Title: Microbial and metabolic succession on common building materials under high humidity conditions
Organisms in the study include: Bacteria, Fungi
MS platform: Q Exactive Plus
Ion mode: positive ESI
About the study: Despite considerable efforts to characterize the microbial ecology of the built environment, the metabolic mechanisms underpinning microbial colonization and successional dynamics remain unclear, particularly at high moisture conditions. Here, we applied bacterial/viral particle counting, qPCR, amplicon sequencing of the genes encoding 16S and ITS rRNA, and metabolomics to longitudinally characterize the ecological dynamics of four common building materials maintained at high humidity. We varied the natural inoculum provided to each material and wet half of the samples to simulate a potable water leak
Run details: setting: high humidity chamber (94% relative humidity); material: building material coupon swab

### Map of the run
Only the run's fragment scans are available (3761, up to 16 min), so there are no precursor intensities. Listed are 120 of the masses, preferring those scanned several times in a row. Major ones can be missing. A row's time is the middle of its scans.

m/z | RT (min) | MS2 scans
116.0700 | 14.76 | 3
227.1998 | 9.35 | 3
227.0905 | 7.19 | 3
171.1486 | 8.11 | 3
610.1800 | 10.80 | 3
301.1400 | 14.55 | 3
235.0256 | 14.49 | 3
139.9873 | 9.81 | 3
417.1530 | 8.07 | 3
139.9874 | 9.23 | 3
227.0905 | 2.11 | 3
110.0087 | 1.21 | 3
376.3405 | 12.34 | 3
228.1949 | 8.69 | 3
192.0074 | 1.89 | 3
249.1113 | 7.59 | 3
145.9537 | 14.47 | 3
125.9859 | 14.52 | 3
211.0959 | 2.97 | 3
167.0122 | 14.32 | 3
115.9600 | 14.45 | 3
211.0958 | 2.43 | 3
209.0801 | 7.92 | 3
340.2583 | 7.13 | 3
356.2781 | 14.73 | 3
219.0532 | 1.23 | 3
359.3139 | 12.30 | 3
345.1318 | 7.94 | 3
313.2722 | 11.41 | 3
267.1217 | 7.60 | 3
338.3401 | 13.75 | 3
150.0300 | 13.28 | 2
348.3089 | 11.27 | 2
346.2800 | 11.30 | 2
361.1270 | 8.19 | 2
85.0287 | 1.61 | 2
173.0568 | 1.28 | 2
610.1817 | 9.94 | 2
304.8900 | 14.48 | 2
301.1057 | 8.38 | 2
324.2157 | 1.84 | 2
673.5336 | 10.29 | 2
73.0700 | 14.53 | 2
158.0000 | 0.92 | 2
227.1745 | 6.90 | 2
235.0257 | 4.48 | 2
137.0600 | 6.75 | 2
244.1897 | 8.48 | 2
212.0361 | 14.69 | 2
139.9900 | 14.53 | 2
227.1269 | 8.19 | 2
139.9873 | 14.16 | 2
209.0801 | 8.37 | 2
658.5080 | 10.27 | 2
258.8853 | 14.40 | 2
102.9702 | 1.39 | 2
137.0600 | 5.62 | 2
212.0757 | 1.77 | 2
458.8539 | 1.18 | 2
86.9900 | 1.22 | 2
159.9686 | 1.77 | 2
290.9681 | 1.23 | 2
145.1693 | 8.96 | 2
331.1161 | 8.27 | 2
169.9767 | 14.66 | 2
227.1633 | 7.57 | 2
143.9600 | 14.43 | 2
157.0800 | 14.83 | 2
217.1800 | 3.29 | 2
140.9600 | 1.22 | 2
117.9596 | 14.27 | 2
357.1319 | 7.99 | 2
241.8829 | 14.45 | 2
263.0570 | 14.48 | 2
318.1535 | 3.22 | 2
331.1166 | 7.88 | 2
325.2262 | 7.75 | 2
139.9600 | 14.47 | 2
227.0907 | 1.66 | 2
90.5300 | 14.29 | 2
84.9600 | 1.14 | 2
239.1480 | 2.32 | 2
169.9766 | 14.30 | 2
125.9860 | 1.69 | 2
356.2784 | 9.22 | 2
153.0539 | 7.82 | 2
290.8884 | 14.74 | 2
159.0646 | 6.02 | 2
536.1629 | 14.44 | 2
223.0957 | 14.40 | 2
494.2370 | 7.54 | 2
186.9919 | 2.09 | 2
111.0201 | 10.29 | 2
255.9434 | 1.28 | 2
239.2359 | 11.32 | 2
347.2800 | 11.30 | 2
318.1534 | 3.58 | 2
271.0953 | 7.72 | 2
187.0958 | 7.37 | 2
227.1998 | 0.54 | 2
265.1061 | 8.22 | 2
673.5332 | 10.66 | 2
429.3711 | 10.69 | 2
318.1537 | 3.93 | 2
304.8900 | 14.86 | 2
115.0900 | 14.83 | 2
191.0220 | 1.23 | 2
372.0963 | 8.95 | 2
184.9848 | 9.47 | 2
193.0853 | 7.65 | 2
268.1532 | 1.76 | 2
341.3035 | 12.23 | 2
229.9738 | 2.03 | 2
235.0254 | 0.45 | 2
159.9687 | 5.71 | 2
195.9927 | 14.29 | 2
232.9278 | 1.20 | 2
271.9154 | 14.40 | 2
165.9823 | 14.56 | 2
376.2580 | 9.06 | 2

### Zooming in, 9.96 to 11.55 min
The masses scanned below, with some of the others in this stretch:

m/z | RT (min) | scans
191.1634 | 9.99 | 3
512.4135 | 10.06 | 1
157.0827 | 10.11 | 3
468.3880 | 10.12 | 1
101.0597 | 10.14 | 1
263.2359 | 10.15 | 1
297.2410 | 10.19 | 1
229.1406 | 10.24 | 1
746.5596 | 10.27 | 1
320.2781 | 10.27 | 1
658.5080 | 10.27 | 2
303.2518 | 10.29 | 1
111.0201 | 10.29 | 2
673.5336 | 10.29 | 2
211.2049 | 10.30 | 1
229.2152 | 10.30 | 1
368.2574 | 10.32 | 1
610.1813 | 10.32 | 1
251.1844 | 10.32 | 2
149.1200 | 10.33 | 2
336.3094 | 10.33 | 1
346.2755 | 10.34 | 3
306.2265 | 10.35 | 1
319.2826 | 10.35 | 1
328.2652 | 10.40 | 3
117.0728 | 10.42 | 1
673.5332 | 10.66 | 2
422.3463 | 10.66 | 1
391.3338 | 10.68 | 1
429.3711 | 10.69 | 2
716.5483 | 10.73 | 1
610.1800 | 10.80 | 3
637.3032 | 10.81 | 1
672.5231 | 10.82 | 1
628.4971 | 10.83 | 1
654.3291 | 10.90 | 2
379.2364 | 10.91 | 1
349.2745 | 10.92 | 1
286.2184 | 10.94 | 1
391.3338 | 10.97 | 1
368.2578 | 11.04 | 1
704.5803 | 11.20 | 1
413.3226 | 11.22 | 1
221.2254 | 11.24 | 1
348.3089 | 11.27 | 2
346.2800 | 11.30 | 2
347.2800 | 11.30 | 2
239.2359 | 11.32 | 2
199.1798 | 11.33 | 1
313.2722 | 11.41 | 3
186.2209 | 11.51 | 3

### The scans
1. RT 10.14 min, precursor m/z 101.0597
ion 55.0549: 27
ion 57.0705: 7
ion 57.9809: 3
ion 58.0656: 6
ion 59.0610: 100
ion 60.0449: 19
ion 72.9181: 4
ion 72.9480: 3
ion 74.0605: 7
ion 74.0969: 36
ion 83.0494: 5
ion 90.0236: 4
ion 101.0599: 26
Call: Composition C5H9O2+; not identified further. Much of the strong signal is not assigned to this ion.

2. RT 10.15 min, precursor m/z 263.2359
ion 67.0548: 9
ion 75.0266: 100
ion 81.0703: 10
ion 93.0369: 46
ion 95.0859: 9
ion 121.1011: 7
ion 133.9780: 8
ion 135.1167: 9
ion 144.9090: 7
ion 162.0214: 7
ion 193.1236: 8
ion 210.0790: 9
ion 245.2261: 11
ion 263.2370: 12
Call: Ion formula probably C18H31O+. This scan alone may not settle the call. Much of the strong signal is not assigned to this ion.

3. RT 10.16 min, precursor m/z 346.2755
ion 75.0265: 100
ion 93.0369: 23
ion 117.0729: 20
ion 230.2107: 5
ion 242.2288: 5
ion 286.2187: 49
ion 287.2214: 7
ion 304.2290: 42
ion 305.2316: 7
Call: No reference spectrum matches. Candidate ion formulas, none certain: C19H40NO2S+ 0.10. Losses from the precursor: C3H6 to 304.2290.

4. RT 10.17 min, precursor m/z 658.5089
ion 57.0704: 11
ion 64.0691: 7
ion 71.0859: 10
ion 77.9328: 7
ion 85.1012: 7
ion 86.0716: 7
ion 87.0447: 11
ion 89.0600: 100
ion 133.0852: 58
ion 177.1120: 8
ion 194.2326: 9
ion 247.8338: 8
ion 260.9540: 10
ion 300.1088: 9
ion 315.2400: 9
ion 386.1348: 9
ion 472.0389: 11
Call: Tentatively C13-Alcohol-10-ethoxylate, CCCCCCCCCCCCCOCCOCCOCCOCCOCCOCCOCCOCCOCCOCCO or a related isomer (C33H68O11, [M+NH4]+). Likely class: Organooxygen compounds.

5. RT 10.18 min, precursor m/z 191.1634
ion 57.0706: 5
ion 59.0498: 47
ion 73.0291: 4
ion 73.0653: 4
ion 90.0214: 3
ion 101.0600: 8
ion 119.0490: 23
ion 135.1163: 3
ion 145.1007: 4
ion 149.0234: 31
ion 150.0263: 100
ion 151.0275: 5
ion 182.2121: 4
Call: Ion formula probably C10H23O3+. Much of the strong signal is not assigned to this ion.

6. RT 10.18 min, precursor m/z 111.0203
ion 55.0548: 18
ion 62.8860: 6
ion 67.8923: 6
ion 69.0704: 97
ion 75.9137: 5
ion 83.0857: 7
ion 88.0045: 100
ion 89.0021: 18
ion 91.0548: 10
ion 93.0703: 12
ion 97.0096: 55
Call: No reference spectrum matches. Formula: undetermined.

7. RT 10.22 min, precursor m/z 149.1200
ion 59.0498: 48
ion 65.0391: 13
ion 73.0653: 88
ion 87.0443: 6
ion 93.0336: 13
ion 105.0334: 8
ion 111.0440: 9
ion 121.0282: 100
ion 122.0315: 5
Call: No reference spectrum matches. Formula: undetermined.

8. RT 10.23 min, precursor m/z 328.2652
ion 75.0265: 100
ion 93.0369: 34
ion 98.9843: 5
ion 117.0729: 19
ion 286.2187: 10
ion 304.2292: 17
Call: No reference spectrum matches. Candidate ion formulas, none certain: C19H38NOS+ 0.21. Losses from the precursor: C3H6 to 286.2187.

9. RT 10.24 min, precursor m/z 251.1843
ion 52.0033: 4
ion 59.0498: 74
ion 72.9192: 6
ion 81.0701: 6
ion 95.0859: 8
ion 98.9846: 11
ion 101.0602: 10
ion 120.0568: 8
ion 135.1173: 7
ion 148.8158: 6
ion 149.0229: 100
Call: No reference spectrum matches. Formula: undetermined. Low-mass fragments fit 135.1173 C10H15+, 95.0859 C7H11+, 81.0701 C6H9+, 59.0498 C3H7O+.

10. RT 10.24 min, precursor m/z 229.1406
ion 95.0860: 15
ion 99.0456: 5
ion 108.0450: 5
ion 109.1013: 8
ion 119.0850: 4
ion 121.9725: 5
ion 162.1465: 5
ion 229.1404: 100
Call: Ion C10H22NaO4+, likely [M+Na]+ of C10H22O4; structure open. Likely class: Organooxygen compounds. This ion alone may not settle the call.

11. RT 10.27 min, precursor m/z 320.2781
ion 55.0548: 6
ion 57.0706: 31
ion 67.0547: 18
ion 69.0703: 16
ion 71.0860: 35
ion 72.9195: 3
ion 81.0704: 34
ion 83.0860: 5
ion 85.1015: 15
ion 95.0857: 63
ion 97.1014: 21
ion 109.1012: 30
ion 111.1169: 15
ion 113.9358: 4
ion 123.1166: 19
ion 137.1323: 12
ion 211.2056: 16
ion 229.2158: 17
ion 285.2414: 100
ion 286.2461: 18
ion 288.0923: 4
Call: Ion C17H38NO4+, likely [M+NH4]+ of C17H34O4; structure open. Likely class: Glycerolipids.

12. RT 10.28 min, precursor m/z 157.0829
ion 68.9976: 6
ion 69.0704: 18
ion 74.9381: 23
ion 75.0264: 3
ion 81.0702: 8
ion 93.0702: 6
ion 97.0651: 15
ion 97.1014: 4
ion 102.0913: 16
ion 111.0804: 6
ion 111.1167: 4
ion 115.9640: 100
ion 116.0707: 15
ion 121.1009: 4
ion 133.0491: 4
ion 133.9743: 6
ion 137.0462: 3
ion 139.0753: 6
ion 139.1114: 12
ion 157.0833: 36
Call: Composition C6H14NaO3+; not identified further. This ion alone may not settle the call. Much of the strong signal is not assigned to this ion.

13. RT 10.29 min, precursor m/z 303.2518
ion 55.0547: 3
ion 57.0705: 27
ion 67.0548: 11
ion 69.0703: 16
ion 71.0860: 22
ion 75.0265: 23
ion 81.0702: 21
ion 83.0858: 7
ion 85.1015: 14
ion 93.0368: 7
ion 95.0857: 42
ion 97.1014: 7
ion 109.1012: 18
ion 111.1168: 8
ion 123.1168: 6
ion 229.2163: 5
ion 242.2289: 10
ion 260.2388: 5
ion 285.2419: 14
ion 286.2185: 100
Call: Comes out with scan 11, and the two masses fit one molecule, C17H34O4, as [M+NH4]+ there and [M+H]+ here. That would make the ion C17H35O4+.

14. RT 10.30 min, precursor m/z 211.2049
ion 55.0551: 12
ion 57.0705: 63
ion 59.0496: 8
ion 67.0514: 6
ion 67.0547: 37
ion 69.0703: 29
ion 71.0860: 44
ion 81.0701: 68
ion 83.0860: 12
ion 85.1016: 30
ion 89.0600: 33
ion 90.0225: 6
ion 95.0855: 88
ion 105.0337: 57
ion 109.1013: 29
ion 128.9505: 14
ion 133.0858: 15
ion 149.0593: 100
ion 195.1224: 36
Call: Assigned ions: 95.0855 C7H11+, 81.0701 C6H9+, 71.0860 C5H11+, 57.0705 C4H9+. Composition C14H27O+; not identified further. Likely class: Fatty Acyls.
Possible structures for C14H28O2 [M+H-H2O]+ (probability): Myristic acid, CCCCCCCCCCCCCC(=O)O, p=0.23; 1-hydroxytetradecan-4-one, CCCCCCCCCCC(=O)CCCO, p=0.10; Ethyl dodecanoate, CCCCCCCCCCCC(=O)OCC, p=0.09; 2-hydroxytetradecan-5-one, CCCCCCCCCC(=O)CCC(C)O, p=0.07; something else, p=0.51

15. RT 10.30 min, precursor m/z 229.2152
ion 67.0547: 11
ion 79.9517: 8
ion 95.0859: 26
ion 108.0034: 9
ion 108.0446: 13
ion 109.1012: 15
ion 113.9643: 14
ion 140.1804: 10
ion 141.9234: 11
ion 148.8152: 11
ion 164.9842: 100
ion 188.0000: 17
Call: Ion C14H29O2+, likely [M+H]+ of C14H28O2; structure open.

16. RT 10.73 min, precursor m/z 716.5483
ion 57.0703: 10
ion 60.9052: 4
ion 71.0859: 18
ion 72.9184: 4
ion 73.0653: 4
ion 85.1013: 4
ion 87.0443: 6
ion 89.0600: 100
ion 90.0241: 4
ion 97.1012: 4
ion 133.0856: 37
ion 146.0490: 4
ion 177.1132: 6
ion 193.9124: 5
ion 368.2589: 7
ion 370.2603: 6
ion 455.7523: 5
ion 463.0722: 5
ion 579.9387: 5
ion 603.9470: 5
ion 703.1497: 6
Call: Tentatively CCCCCCCCCCCCCCOCCOCCOCCOCCOCCOCCOCCOCCOCCOCCOCCO or a related isomer (C36H74O12, [M+NH4]+). Likely class: Organooxygen compounds.

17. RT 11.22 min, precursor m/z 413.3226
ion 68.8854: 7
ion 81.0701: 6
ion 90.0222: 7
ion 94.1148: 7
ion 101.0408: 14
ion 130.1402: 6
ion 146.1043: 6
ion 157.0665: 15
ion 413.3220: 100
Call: Composition C22H46NaO5+; not identified further. This ion alone may not settle the call.

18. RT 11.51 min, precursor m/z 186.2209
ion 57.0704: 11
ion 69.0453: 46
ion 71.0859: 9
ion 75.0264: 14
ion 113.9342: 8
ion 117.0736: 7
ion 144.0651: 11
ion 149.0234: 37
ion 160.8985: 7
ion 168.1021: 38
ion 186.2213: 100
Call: Peaks explained: 71.0859 C5H11+, 57.0704 C4H9+. Composition C12H28N+; not identified further. Much of the strong signal is not assigned to this ion.

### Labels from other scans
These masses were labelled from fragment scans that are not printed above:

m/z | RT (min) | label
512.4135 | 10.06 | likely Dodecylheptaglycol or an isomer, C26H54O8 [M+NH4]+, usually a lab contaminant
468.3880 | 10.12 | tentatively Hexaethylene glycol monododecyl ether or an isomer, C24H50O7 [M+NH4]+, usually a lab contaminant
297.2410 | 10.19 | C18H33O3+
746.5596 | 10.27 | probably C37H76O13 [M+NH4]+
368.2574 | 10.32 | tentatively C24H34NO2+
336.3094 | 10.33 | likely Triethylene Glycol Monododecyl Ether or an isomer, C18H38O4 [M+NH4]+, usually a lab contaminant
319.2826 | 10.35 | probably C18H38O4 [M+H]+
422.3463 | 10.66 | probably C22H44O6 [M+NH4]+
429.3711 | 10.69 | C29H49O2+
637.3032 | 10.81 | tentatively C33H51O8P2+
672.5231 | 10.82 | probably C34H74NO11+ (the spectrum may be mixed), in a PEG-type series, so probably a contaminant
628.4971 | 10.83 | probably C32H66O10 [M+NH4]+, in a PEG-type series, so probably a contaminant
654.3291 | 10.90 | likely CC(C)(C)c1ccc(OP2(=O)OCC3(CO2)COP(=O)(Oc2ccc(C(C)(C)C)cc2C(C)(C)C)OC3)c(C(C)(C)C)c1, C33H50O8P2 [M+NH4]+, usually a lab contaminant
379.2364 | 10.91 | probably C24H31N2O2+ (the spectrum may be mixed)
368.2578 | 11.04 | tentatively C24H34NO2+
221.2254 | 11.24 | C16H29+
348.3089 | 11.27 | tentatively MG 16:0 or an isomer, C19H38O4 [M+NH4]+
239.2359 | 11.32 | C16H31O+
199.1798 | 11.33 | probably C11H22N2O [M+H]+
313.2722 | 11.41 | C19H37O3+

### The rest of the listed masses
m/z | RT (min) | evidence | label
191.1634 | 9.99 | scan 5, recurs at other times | tentatively C10H23O3+ (the spectrum may be mixed) (perhaps background, or a peak's tail)
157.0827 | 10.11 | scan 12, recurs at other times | probably C6H14NaO3+ (the spectrum may be mixed) (perhaps background, or a peak's tail)
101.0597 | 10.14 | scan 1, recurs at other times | probably C5H9O2+ (the spectrum may be mixed) (perhaps background, or a peak's tail)
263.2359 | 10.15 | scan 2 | tentatively C18H31O+ (the spectrum may be mixed)
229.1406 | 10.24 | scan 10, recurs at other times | probably C10H22O4 [M+Na]+ (perhaps background, or a peak's tail)
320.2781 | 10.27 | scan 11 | probably C17H34O4 [M+NH4]+
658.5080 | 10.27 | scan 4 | tentatively C13-Alcohol-10-ethoxylate or an isomer, C33H68O11 [M+NH4]+, usually a lab contaminant
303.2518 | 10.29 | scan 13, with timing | probably [M+H]+ of the molecule that gives 320.2781 (C17H34O4)
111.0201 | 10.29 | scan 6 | unlabelled
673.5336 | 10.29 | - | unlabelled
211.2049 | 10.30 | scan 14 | C14H27O+
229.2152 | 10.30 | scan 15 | probably C14H28O2 [M+H]+
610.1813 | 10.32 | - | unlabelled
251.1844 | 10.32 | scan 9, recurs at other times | unlabelled (perhaps background, or a peak's tail)
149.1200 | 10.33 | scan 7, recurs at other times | unlabelled (perhaps background, or a peak's tail)
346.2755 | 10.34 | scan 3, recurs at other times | unlabelled (perhaps background, or a peak's tail)
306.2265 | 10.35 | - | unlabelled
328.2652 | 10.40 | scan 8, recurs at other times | unlabelled (perhaps background, or a peak's tail)
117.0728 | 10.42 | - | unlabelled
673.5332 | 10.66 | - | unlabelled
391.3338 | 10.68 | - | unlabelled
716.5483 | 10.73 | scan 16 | tentatively CCCCCCCCCCCCCCOCCOCCOCCOCCOCCOCCOCCOCCOCCOCCOCCO or an isomer, C36H74O12 [M+NH4]+, usually a lab contaminant
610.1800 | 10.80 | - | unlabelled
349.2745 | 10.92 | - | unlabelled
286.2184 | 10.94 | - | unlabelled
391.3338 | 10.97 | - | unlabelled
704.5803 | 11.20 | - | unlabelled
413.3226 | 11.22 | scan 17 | probably C22H46NaO5+
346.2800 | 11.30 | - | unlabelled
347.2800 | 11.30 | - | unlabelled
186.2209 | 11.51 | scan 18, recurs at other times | probably C12H28N+ (the spectrum may be mixed) (perhaps background, or a peak's tail)

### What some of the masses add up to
- At 10.27 min, 2 masses probably come from one molecule, C17H34O4: 320.2781 [M+NH4]+ and 303.2518 [M+H]+.